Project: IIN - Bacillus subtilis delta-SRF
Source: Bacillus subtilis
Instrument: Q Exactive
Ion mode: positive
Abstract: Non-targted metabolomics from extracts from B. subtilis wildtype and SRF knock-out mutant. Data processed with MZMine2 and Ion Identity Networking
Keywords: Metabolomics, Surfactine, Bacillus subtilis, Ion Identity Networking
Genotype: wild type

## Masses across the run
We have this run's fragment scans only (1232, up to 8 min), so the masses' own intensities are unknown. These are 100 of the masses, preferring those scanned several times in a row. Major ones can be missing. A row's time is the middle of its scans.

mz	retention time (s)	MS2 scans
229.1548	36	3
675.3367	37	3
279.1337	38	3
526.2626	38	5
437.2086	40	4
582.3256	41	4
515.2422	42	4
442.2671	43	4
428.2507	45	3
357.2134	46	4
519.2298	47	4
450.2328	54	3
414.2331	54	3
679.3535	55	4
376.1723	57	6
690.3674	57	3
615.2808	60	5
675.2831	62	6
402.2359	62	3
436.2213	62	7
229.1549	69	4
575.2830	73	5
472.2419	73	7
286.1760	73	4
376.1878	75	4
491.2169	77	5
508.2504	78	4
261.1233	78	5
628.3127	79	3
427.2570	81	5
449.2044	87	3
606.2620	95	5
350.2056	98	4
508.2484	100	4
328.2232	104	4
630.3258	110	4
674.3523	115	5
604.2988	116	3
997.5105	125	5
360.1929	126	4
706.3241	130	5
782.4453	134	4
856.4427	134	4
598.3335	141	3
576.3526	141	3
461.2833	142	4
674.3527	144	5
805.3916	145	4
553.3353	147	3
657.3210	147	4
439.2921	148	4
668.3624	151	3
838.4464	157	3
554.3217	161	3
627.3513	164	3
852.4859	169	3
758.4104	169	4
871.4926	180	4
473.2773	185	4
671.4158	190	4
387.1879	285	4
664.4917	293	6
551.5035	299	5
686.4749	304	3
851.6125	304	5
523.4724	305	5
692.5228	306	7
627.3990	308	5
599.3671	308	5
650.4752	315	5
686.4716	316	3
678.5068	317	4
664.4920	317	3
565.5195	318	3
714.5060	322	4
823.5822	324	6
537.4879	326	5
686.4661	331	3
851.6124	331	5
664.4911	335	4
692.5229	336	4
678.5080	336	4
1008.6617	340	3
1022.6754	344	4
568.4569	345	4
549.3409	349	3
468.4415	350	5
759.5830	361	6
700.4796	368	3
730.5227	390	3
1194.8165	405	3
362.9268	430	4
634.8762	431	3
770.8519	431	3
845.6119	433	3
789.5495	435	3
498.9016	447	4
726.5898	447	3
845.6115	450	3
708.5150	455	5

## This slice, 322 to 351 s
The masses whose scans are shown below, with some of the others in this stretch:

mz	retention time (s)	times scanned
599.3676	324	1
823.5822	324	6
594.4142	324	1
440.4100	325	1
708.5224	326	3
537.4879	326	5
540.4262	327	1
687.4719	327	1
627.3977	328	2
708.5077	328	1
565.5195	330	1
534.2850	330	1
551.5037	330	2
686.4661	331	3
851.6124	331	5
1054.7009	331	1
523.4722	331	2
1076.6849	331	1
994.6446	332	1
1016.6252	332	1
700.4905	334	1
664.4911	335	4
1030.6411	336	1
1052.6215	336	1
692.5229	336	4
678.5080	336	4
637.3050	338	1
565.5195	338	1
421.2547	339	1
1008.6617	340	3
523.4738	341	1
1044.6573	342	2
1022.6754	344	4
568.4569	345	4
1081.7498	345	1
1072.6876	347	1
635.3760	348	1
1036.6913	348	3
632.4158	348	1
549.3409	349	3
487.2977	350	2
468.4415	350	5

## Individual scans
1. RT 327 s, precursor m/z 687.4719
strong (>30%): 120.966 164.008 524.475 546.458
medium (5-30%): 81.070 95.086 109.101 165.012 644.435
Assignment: Low-mass fragments fit 109.101 C8H13+, 95.086 C7H11+, 81.070 C6H9+.

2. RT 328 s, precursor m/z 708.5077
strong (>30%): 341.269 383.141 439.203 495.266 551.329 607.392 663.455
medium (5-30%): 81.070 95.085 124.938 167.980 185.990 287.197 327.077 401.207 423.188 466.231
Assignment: Low-mass fragments fit 95.085 C7H11+, 81.070 C6H9+.

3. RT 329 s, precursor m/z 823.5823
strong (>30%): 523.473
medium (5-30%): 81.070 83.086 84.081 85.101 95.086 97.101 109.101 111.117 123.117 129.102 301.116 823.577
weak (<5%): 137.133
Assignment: [M+H]+ of C42H83N2O11P; a weak lead is CCCCCCCCCCCCCCC(=O)OCC(COP(=O)(O)OCC(O)COC(=O)C(N)CCCCN)OC(=O)CCCCCCCCCCCCCC or something close to it. Likely class: Glycerophospholipids.
Peak formulas, by exact mass: 823.577 = precursor; 523.473 = C33H63O4+; 137.133 = C10H17+; 129.102 = C6H13N2O+; 123.117 = C9H15+; 111.117 = C8H15+; 109.101 = C8H13+; 97.101 = C7H13+; 95.086 = C7H11+; 85.101 = C6H13+; 84.081 = C5H10N+; 83.086 = C6H11+; 81.070 = C6H9+
Ranked candidates for C42H83N2O11P [M+H]+: 0.27 CCCCCCCCCCCCCCC(=O)OCC(COP(=O)(O)OCC(O)COC(=O)C(N)CCCCN)OC(=O)CCCCCCCCCCCCCC; 0.06 CC(C)CCCCCCCCCCCC(=O)OCC(COP(=O)(O)OCC(O)COC(=O)C(N)CCCCN)OC(=O)CCCCCCCCCCCC(C)C (in silico); 0.67 something else

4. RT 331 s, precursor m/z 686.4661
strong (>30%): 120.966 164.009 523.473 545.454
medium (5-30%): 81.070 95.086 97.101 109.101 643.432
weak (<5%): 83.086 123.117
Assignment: Low-mass fragments fit 109.101 C8H13+, 97.101 C7H13+, 95.086 C7H11+, 81.070 C6H9+.

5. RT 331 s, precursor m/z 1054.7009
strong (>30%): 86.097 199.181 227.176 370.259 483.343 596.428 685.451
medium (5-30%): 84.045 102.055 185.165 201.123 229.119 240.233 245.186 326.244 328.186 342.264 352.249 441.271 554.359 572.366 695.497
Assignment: [M+H]+ of C53H95N7O14; a weak lead is CCC(C)CCCCCCCCC(O)CC(=O)NC(CCC(=O)O)C(=O)NC(CC(C)C)C(=O)NC(CC(C)C)C(=O)NC(C(=O)NC(CC(=O)O)C(=O)NC(CC(C)C)C(=O)NC(CC(C)C)C(=O)O)C(C)C or something close to it. Likely class: Carboxylic acids and derivatives.
Peak formulas, by exact mass: 328.186 = C15H26N3O5+; 326.244 = C17H32N3O3+; 245.186 = C12H25N2O3+; 240.233 = C15H30NO+; 227.176 = C12H23N2O2+; 201.123 = C9H17N2O3+; 199.181 = C11H23N2O+; 185.165 = C10H21N2O+; 102.055 = C4H8NO2+; 86.097 = C5H12N+; 84.045 = C4H6NO+
Ranked candidates for C53H95N7O14 [M+H]+: 0.19 CCC(C)CCCCCCCCC(O)CC(=O)NC(CCC(=O)O)C(=O)NC(CC(C)C)C(=O)NC(CC(C)C)C(=O)NC(C(=O)NC(CC(=O)O)C(=O)NC(CC(C)C)C(=O)NC(CC(C)C)C(=O)O)C(C)C; 0.12 CC(C)CCCCCCCCCC(O)CC(=O)NC(CCC(=O)O)C(=O)NC(CC(C)C)C(=O)NC(CC(C)C)C(=O)NC(C(=O)NC(CC(=O)O)C(=O)NC(CC(C)C)C(=O)NC(CC(C)C)C(=O)O)C(C)C; 0.05 Gageostatin B, CCC(C)CC(C)CCCCCC(O)CC(=O)NC(CCC(=O)O)C(=O)NC(CC(C)C)C(=O)NC(CC(C)C)C(=O)NC(C(=O)NC(CC(=O)O)C(=O)NC(CC(C)C)C(=O)NC(CC(C)C)C(=O)O)C(C)C; 0.64 something else

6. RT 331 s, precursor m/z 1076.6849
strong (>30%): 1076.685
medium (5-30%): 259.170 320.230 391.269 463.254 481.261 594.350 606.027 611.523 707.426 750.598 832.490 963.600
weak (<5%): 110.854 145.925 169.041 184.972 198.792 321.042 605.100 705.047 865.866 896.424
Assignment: Appears at about the same time as scan 5, and the two masses fit one molecule, C53H95N7O14, as [M+H]+ there and [M+Na]+ here. [M+Na]+ of C53H95N7O14; a weak lead is CCC(C)CCCCCCCCC(O)CC(=O)NC(CCC(=O)O)C(=O)NC(CC(C)C)C(=O)NC(CC(C)C)C(=O)NC(C(=O)NC(CC(=O)O)C(=O)NC(CC(C)C)C(=O)NC(CC(C)C)C(=O)O)C(C)C or something close to it. Likely class: Carboxylic acids and derivatives. This ion alone may not settle the call.
Peak formulas, by exact mass: 1076.685 = precursor; 259.170 = C17H23O2+

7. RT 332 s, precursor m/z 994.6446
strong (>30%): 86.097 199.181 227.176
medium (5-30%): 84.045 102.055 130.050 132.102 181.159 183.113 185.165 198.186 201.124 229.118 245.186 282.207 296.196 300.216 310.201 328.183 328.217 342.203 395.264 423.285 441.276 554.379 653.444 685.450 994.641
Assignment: Likely formula C50H87N7O13 ([M+H]+, ion C50H88N7O13+). Likely class: Peptidomimetics.
Peak formulas, by exact mass: 994.641 = precursor; 328.217 = C20H28N2O2+•; 300.216 = C16H30NO4+; 282.207 = C16H28NO3+; 245.186 = C12H25N2O3+; 229.118 = C10H17N2O4+; 227.176 = C12H23N2O2+; 201.124 = C9H17N2O3+; 199.181 = C11H23N2O+; 198.186 = C12H24NO+; 185.165 = C10H21N2O+; 183.113 = C9H15N2O2+; 181.159 = C12H21O+; 132.102 = C6H14NO2+; 130.050 = C5H8NO3+; 102.055 = C4H8NO2+; 86.097 = C5H12N+; 84.045 = C4H6NO+
Ranked candidates for C50H87N7O13 [M+H]+: 0.23 CCCCCCCCCC1CC(=O)NC(CCC(=O)O)C(=O)NC(CC(C)C)C(=O)NC(CC(C)C)C(=O)NC(C(C)C)C(=O)NC(CC(=O)O)C(=O)NC(CC(C)C)C(=O)NC(CC(C)C)C(=O)O1; 0.20 Lipopeptide NO, CC(C)CCCCCCC1CC(=O)NC(CCC(=O)O)C(=O)NC(CC(C)C)C(=O)NC(CC(C)C)C(=O)NC(C(C)C)C(=O)NC(CC(=O)O)C(=O)NC(CC(C)C)C(=O)NC(CC(C)C)C(=O)O1; 0.57 something else

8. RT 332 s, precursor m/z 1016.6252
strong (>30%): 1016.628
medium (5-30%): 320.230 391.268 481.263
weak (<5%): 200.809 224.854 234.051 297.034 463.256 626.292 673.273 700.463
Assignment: Appears at about the same time as scan 7, and the two masses fit one molecule, C50H87N7O13, as [M+H]+ there and [M+Na]+ here. [M+Na]+ of C50H87N7O13; a weak lead is CC(C)CCCCCCCC1CC(=O)NC(CCC(=O)O)C(=O)NC(CC(C)C)C(=O)NC(CC(C)C)C(=O)NC(C(C)C)C(=O)NC(CC(=O)O)C(=O)NC(CC(C)C)C(=O)NC(C(C)C)C(=O)O1 or something close to it. Likely class: Peptidomimetics.
Peak formulas, by exact mass: 1016.628 = precursor; 673.273 = C30H42N4NaO12+
Ranked candidates for C50H87N7O13 [M+Na]+: 0.32 CC(C)CCCCCCCC1CC(=O)NC(CCC(=O)O)C(=O)NC(CC(C)C)C(=O)NC(CC(C)C)C(=O)NC(C(C)C)C(=O)NC(CC(=O)O)C(=O)NC(CC(C)C)C(=O)NC(C(C)C)C(=O)O1; 0.10 Lipopeptide NO, CC(C)CCCCCCC1CC(=O)NC(CCC(=O)O)C(=O)NC(CC(C)C)C(=O)NC(CC(C)C)C(=O)NC(C(C)C)C(=O)NC(CC(=O)O)C(=O)NC(CC(C)C)C(=O)NC(CC(C)C)C(=O)O1; 0.07 CCCCCCCCCC1CC(=O)NC(CCC(=O)O)C(=O)NC(CC(C)C)C(=O)NC(CC(C)C)C(=O)NC(C(C)C)C(=O)NC(CC(=O)O)C(=O)NC(CC(C)C)C(=O)NC(CC(C)C)C(=O)O1; 0.03 CCC(C)CCCCCCC1CC(=O)NC(CCC(=O)O)C(=O)NC(CC(C)C)C(=O)NC(CC(C)C)C(=O)NC(C(C)C)C(=O)NC(CC(=O)O)C(=O)NC(CC(C)C)C(=O)NC(C(C)C)C(=O)O1; 0.48 something else

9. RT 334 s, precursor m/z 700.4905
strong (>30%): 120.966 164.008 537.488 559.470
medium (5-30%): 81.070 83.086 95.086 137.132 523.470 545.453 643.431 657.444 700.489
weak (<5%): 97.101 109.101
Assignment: Likely formula C36H72NO8P ([M+Na]+, ion C36H72NNaO8P+). Likely class: Glycerophospholipids.
Peak formulas, by exact mass: 700.489 = precursor; 657.444 = C34H67NaO8P+ loss of C2H5N; 643.431 = C33H65NaO8P+ loss of C3H7N; 559.470 = C34H64NaO4+; 545.453 = C33H62NaO4+; 164.008 = C2H8NNaO4P+; 137.132 = C10H17+; 109.101 = C8H13+; 97.101 = C7H13+; 95.086 = C7H11+; 83.086 = C6H11+; 81.070 = C6H9+

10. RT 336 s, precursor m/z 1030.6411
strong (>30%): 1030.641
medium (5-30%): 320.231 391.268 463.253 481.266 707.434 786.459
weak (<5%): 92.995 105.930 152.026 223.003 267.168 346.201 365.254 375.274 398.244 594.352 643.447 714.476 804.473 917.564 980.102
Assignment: Likely formula C51H89N7O13 ([M+Na]+, ion C51H89N7NaO13+).
Peak formulas, by exact mass: 1030.641 = precursor; 92.995 = C3H2NaO2+
Ranked candidates for C51H89N7O13 [M+Na]+: 0.17 Surfactin A, CC(C)CCCCCCCC1CC(=O)NC(CCC(=O)O)C(=O)NC(CC(C)C)C(=O)NC(CC(C)C)C(=O)NC(C(C)C)C(=O)NC(CC(=O)O)C(=O)NC(CC(C)C)C(=O)NC(CC(C)C)C(=O)O1; 0.08 CCC(C)C1NC(=O)C(CC(C)C)NC(=O)C(CC(=O)O)NC(=O)C(C(C)C)NC(=O)C(CC(C)C)NC(=O)C(CC(C)C)NC(=O)C(CCC(=O)O)NC(=O)CC(CCCCCCCC(C)C)OC1=O; 0.08 CCC(C)CCCCCCC1CC(=O)NC(CCC(=O)O)C(=O)NC(CC(C)C)C(=O)NC(CC(C)C)C(=O)NC(C(C)C)C(=O)NC(CC(=O)O)C(=O)NC(CC(C)C)C(=O)NC(CC(C)C)C(=O)O1; 0.06 CCC(C)CCCCCCC1CC(=O)NC(CCC(=O)O)C(=O)NC(CC(C)C)C(=O)NC(CC(C)C)C(=O)NC(C(C)C)C(=O)NC(CC(=O)O)C(=O)NC(CC(C)C)C(=O)NC(C(C)CC)C(=O)O1; 0.03 Gageostatin C, CCC(C)CC(C)CCCC=CC(=O)NC(CCC(=O)O)C(=O)NC(CC(C)C)C(=O)NC(CC(C)C)C(=O)NC(C(=O)NC(CC(=O)O)C(=O)NC(CC(C)C)C(=O)NC(CC(C)C)C(=O)O)C(C)C; 0.58 something else

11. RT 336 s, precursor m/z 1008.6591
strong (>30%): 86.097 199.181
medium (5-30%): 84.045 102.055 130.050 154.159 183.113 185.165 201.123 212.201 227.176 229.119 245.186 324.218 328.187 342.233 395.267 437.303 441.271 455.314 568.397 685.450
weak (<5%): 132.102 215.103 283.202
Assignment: Appears at about the same time as scan 10, and the two masses fit one molecule, C51H89N7O13, as [M+Na]+ there and [M+H]+ here. So this ion is probably C51H90N7O13+.
Peak formulas, by exact mass: 395.267 = C20H35N4O4+; 342.233 = C26H30+•; 283.202 = C15H27N2O3+; 245.186 = C12H25N2O3+; 229.119 = C10H17N2O4+; 227.176 = C12H23N2O2+; 212.201 = C13H26NO+; 201.123 = C9H17N2O3+; 199.181 = C11H23N2O+; 185.165 = C10H21N2O+; 183.113 = C9H15N2O2+; 154.159 = C10H20N+; 132.102 = C6H14NO2+; 130.050 = C5H8NO3+; 102.055 = C4H8NO2+; 86.097 = C5H12N+; 84.045 = C4H6NO+

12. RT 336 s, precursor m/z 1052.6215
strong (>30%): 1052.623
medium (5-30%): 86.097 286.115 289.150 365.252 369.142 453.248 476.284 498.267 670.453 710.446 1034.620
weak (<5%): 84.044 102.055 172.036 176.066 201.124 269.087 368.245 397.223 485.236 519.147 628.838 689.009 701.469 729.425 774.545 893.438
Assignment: Appears at about the same time as scan 10, and together they fit one molecule, C51H89N7O13, as [M+Na]+ there and [M+2Na-H]+ here. Without that clue: Low-mass fragments fit 102.055 C4H8NO2+, 86.097 C5H12N+, 84.044 C4H6NO+. Possible markers: 86.097 (leucine or isoleucine immonium).

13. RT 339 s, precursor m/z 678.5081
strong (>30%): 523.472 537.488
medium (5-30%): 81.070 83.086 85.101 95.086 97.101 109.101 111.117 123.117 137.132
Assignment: Appears at about the same time as scan 9, and the two masses fit one molecule, C36H72NO8P, as [M+Na]+ there and [M+H]+ here. Fragments are those of a phosphatidylethanolamine. Mass fits PE 31:0, C36H72NO8P, as [M+H]+. Only the total of carbons and double bonds is known.
Peak formulas, by exact mass: 537.488 = C34H65O4+; 523.472 = C33H63O4+; 137.132 = C10H17+; 123.117 = C9H15+; 111.117 = C8H15+; 109.101 = C8H13+; 97.101 = C7H13+; 95.086 = C7H11+; 85.101 = C6H13+; 83.086 = C6H11+; 81.070 = C6H9+

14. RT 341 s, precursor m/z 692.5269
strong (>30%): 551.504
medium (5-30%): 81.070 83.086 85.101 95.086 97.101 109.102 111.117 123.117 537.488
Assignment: phosphatidylethanolamine; PE 32:0; C37H74NO8P; [M+H]+. Sum composition; the individual chains are not resolved.
Peak formulas, by exact mass: 551.504 = C35H67O4+; 537.488 = C34H65O4+; 123.117 = C9H15+; 111.117 = C8H15+; 109.102 = C8H13+; 97.101 = C7H13+; 95.086 = C7H11+; 85.101 = C6H13+; 83.086 = C6H11+; 81.070 = C6H9+

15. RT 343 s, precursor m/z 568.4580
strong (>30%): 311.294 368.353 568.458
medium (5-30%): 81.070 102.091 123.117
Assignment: The ion is C33H62NO6+. Likely class: Fatty Acyls.
Peak formulas, by exact mass: 568.458 = precursor; 368.353 = C23H46NO2+; 311.294 = C20H39O2+; 123.117 = C9H15+; 102.091 = C5H12NO+; 81.070 = C6H9+

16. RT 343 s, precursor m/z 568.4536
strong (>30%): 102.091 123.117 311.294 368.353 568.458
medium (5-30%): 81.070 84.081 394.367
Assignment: Likely formula C33H61NO6 ([M+H]+, ion C33H62NO6+). Likely class: Fatty Acyls.
Peak formulas, by exact mass: 568.458 = precursor; 394.367 = C25H48NO2+; 368.353 = C23H46NO2+; 311.294 = C20H39O2+; 123.117 = C9H15+; 102.091 = C5H12NO+; 84.081 = C5H10N+; 81.070 = C6H9+
Ranked candidates for C33H61NO6 [M+H]+: 0.22 CCCCCCCCCCCCCCCCCC(=O)OCCN1C(C)(C)CC(OC(=O)CCC(=O)O)CC1(C)C (in silico); 0.78 something else

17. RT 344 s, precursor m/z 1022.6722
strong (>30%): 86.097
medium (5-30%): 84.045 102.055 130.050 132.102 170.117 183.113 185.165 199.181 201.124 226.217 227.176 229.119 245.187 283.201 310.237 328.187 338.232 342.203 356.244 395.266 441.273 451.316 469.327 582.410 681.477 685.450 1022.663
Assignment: Likely formula C52H91N7O13 ([M+H]+, ion C52H92N7O13+). Likely class: Peptidomimetics.
Peak formulas, by exact mass: 245.187 = C12H25N2O3+; 227.176 = C12H23N2O2+; 226.217 = C14H28NO+; 201.124 = C9H17N2O3+; 199.181 = C11H23N2O+; 185.165 = C10H21N2O+; 183.113 = C9H15N2O2+; 170.117 = C9H16NO2+; 132.102 = C6H14NO2+; 130.050 = C5H8NO3+; 102.055 = C4H8NO2+; 86.097 = C5H12N+; 84.045 = C4H6NO+

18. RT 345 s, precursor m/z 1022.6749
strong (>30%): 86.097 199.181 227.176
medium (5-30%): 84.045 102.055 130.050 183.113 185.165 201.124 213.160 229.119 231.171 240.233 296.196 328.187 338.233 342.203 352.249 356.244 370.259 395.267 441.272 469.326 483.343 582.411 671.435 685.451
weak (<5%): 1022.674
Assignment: Likely formula C52H91N7O13 ([M+H]+, ion C52H92N7O13+). Likely class: Peptidomimetics.
Peak formulas, by exact mass: 1022.674 = precursor; 296.196 = C15H26N3O3+; 240.233 = C15H30NO+; 231.171 = C11H23N2O3+; 229.119 = C10H17N2O4+; 227.176 = C12H23N2O2+; 213.160 = C11H21N2O2+; 201.124 = C9H17N2O3+; 199.181 = C11H23N2O+; 185.165 = C10H21N2O+; 183.113 = C9H15N2O2+; 130.050 = C5H8NO3+; 102.055 = C4H8NO2+; 86.097 = C5H12N+; 84.045 = C4H6NO+
Ranked candidates for C52H91N7O13 [M+H]+: 0.44 CC(C)CCCCCCCCCC1CC(=O)NC(CCC(=O)O)C(=O)NC(CC(C)C)C(=O)NC(CC(C)C)C(=O)NC(C(C)C)C(=O)NC(CC(=O)O)C(=O)NC(CC(C)C)C(=O)NC(C(C)C)C(=O)O1; 0.12 CCC(C)CCCCCCCCC1CC(=O)NC(CCC(=O)O)C(=O)NC(CC(C)C)C(=O)NC(CC(C)C)C(=O)NC(C(C)C)C(=O)NC(CC(=O)O)C(=O)NC(CC(C)C)C(=O)NC(C(C)C)C(=O)O1; 0.04 CCCCCCCCCCCCCC1OC(=O)C(CC(C)C)NC(=O)C(CC(C)C)NC(=O)C(CC(=O)O)NC(=O)C(C(C)C)NC(=O)C(CC(C)C)NC(=O)C(C(C)C)NC(=O)C(CCC(=O)O)NC1=O; 0.40 something else

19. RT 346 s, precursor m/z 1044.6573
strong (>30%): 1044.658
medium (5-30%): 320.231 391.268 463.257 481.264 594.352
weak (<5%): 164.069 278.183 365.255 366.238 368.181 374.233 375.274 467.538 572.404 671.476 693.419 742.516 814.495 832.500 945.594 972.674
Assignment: Appears at about the same time as scan 17, and the two masses fit one molecule, C52H91N7O13, as [M+H]+ there and [M+Na]+ here. So this ion is probably C52H91N7NaO13+.

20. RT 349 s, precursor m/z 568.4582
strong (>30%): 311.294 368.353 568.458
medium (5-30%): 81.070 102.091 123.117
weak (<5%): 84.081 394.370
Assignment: The ion is C33H62NO6+. Likely class: Fatty Acyls.
Peak formulas, by exact mass: 568.458 = precursor; 394.370 = C25H48NO2+; 368.353 = C23H46NO2+; 311.294 = C20H39O2+; 123.117 = C9H15+; 102.091 = C5H12NO+; 84.081 = C5H10N+; 81.070 = C6H9+

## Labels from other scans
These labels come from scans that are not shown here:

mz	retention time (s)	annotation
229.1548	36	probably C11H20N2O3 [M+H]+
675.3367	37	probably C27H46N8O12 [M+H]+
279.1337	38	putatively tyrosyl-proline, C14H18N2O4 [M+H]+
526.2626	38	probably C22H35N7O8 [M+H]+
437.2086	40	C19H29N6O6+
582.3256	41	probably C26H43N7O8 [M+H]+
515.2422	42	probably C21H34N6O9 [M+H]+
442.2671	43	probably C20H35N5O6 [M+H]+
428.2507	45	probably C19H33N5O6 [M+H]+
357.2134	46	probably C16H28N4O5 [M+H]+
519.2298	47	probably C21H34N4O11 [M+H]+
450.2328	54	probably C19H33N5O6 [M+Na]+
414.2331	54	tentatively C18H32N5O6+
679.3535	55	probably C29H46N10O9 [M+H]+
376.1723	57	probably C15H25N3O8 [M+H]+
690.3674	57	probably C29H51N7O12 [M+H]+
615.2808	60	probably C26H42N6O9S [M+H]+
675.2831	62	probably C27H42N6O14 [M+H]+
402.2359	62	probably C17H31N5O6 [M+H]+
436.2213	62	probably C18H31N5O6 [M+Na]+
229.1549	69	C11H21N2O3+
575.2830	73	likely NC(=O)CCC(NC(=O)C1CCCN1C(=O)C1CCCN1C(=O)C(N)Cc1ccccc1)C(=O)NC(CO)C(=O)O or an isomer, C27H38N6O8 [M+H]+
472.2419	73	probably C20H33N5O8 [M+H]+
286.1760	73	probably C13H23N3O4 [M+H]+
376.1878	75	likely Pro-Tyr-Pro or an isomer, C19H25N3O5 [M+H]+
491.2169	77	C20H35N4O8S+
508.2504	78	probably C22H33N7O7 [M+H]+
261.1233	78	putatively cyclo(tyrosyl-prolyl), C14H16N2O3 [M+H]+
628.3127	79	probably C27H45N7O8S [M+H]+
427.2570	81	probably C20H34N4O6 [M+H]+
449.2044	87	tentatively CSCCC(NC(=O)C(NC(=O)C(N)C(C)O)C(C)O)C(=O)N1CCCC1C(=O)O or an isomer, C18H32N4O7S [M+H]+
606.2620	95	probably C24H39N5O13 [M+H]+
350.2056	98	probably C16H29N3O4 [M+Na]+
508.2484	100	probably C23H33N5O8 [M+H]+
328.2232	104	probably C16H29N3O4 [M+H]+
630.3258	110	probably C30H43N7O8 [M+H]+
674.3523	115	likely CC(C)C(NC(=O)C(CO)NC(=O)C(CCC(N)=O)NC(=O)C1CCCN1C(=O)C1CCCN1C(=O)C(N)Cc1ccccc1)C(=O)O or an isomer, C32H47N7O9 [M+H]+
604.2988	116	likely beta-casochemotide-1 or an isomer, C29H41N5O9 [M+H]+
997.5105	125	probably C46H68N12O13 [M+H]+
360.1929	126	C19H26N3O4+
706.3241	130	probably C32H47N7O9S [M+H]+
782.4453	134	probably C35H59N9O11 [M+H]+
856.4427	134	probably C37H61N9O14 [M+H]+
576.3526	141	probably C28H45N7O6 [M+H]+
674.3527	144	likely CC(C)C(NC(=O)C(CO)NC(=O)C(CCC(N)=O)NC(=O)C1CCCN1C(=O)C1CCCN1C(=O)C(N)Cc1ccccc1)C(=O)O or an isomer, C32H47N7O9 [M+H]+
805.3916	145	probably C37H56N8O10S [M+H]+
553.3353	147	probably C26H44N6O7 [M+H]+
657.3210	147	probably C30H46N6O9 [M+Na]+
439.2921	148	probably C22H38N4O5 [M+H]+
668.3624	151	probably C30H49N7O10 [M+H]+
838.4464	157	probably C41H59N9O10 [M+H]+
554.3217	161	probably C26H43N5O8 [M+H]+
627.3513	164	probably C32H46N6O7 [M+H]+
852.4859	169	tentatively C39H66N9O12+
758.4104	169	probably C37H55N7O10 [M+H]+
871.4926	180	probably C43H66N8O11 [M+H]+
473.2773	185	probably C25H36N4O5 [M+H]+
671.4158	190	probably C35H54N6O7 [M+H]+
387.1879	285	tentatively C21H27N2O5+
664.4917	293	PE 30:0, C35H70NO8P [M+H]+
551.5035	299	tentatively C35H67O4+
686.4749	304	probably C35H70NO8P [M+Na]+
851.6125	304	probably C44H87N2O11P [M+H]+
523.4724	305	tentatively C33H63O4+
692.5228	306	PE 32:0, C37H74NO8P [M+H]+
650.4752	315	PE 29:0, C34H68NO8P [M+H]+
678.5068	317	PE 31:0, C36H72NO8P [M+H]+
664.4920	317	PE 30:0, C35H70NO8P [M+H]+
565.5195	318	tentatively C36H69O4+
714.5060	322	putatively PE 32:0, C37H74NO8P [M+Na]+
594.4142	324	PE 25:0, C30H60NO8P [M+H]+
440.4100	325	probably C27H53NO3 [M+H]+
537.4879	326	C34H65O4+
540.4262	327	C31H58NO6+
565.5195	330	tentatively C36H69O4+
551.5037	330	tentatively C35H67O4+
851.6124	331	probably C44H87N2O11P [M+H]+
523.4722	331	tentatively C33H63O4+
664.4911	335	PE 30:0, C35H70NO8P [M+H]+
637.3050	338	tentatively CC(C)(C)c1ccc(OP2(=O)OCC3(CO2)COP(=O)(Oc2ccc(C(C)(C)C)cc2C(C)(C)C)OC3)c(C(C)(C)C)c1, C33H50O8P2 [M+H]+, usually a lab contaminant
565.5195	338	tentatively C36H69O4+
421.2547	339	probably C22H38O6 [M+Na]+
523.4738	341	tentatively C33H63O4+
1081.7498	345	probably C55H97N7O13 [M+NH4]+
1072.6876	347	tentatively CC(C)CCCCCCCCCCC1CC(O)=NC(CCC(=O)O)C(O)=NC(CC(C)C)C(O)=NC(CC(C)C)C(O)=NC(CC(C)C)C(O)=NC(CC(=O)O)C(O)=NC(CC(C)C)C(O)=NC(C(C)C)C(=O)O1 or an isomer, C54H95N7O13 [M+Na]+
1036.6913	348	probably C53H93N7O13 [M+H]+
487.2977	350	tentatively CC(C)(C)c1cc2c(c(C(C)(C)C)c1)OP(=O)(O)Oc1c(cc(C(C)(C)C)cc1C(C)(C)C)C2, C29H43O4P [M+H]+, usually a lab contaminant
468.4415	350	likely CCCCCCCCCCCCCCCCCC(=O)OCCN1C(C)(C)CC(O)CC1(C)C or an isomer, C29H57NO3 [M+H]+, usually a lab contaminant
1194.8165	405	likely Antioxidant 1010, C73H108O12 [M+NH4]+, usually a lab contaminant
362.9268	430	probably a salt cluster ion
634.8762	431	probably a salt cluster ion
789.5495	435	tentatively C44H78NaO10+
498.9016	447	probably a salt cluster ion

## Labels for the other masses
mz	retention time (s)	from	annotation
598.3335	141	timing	probably [M+Na]+ of the molecule that gives 576.3526 (C28H45N7O6)
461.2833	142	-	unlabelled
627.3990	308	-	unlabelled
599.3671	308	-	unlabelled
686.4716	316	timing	probably [M+Na]+ of the molecule that gives 664.4920 (PE 30:0)
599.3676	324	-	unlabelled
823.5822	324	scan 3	tentatively CCCCCCCCCCCCCCC(=O)OCC(COP(=O)(O)OCC(O)COC(=O)C(N)CCCCN)OC(=O)CCCCCCCCCCCCCC or an isomer, C42H83N2O11P [M+H]+
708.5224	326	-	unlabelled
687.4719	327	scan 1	unlabelled
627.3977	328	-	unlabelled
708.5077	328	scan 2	unlabelled
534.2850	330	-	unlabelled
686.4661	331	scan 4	unlabelled
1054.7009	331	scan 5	tentatively CCC(C)CCCCCCCCC(O)CC(=O)NC(CCC(=O)O)C(=O)NC(CC(C)C)C(=O)NC(CC(C)C)C(=O)NC(C(=O)NC(CC(=O)O)C(=O)NC(CC(C)C)C(=O)NC(CC(C)C)C(=O)O)C(C)C or an isomer, C53H95N7O14 [M+H]+
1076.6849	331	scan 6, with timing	probably [M+Na]+ of the molecule that gives 1054.7009 (C53H95N7O14)
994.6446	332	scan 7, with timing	probably [M+H]+ of the molecule that gives 1016.6252 (C50H87N7O13)
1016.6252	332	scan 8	tentatively CC(C)CCCCCCCC1CC(=O)NC(CCC(=O)O)C(=O)NC(CC(C)C)C(=O)NC(CC(C)C)C(=O)NC(C(C)C)C(=O)NC(CC(=O)O)C(=O)NC(CC(C)C)C(=O)NC(C(C)C)C(=O)O1 or an isomer, C50H87N7O13 [M+Na]+
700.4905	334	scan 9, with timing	probably [M+Na]+ of the molecule that gives 678.5080 (PE 31:0)
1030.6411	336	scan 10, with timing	probably [M+Na]+ of the molecule that gives 1008.6617 (C51H89N7O13)
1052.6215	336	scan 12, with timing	probably [M+2Na-H]+ of the molecule that gives 1008.6617 (C51H89N7O13)
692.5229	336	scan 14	PE 32:0, C37H74NO8P [M+H]+
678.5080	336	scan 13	PE 31:0, C36H72NO8P [M+H]+
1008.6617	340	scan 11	probably C51H89N7O13 [M+H]+
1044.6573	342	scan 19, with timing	probably [M+Na]+ of the molecule that gives 1022.6754 (C52H91N7O13)
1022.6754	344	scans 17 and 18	probably C52H91N7O13 [M+H]+
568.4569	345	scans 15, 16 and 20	probably C33H61NO6 [M+H]+
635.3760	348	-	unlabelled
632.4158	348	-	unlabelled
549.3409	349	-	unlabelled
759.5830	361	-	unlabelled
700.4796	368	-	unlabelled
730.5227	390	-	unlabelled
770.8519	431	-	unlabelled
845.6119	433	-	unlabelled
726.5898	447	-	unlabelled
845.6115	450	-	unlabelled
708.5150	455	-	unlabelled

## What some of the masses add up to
- At 141 s, 2 masses probably come from one molecule, C28H45N7O6: 576.3526 [M+H]+ and 598.3335 [M+Na]+.
- At 317 s, 2 masses probably come from one molecule, PE 30:0 (C35H70NO8P): 664.4920 [M+H]+ and 686.4716 [M+Na]+.
- At 331 s, 2 masses probably come from one molecule, tentatively CCC(C)CCCCCCCCC(O)CC(=O)NC(CCC(=O)O)C(=O)NC(CC(C)C)C(=O)NC(CC(C)C)C(=O)NC(C(=O)NC(CC(=O)O)C(=O)NC(CC(C)C)C(=O)NC(CC(C)C)C(=O)O)C(C)C or an isomer (C53H95N7O14): 1054.7009 [M+H]+ and 1076.6849 [M+Na]+.
- At 332 s, 2 masses probably come from one molecule, tentatively CC(C)CCCCCCCC1CC(=O)NC(CCC(=O)O)C(=O)NC(CC(C)C)C(=O)NC(CC(C)C)C(=O)NC(C(C)C)C(=O)NC(CC(=O)O)C(=O)NC(CC(C)C)C(=O)NC(C(C)C)C(=O)O1 or an isomer (C50H87N7O13): 1016.6252 [M+Na]+ and 994.6446 [M+H]+.
- At 336 s, 2 masses probably come from one molecule, PE 31:0 (C36H72NO8P): 678.5080 [M+H]+ and 700.4905 [M+Na]+.
- At 340 s, 3 masses probably come from one molecule, C51H89N7O13: 1008.6617 [M+H]+, 1030.6411 [M+Na]+ and 1052.6215 [M+2Na-H]+.
- At 344 s, 2 masses probably come from one molecule, C52H91N7O13: 1022.6754 [M+H]+ and 1044.6573 [M+Na]+.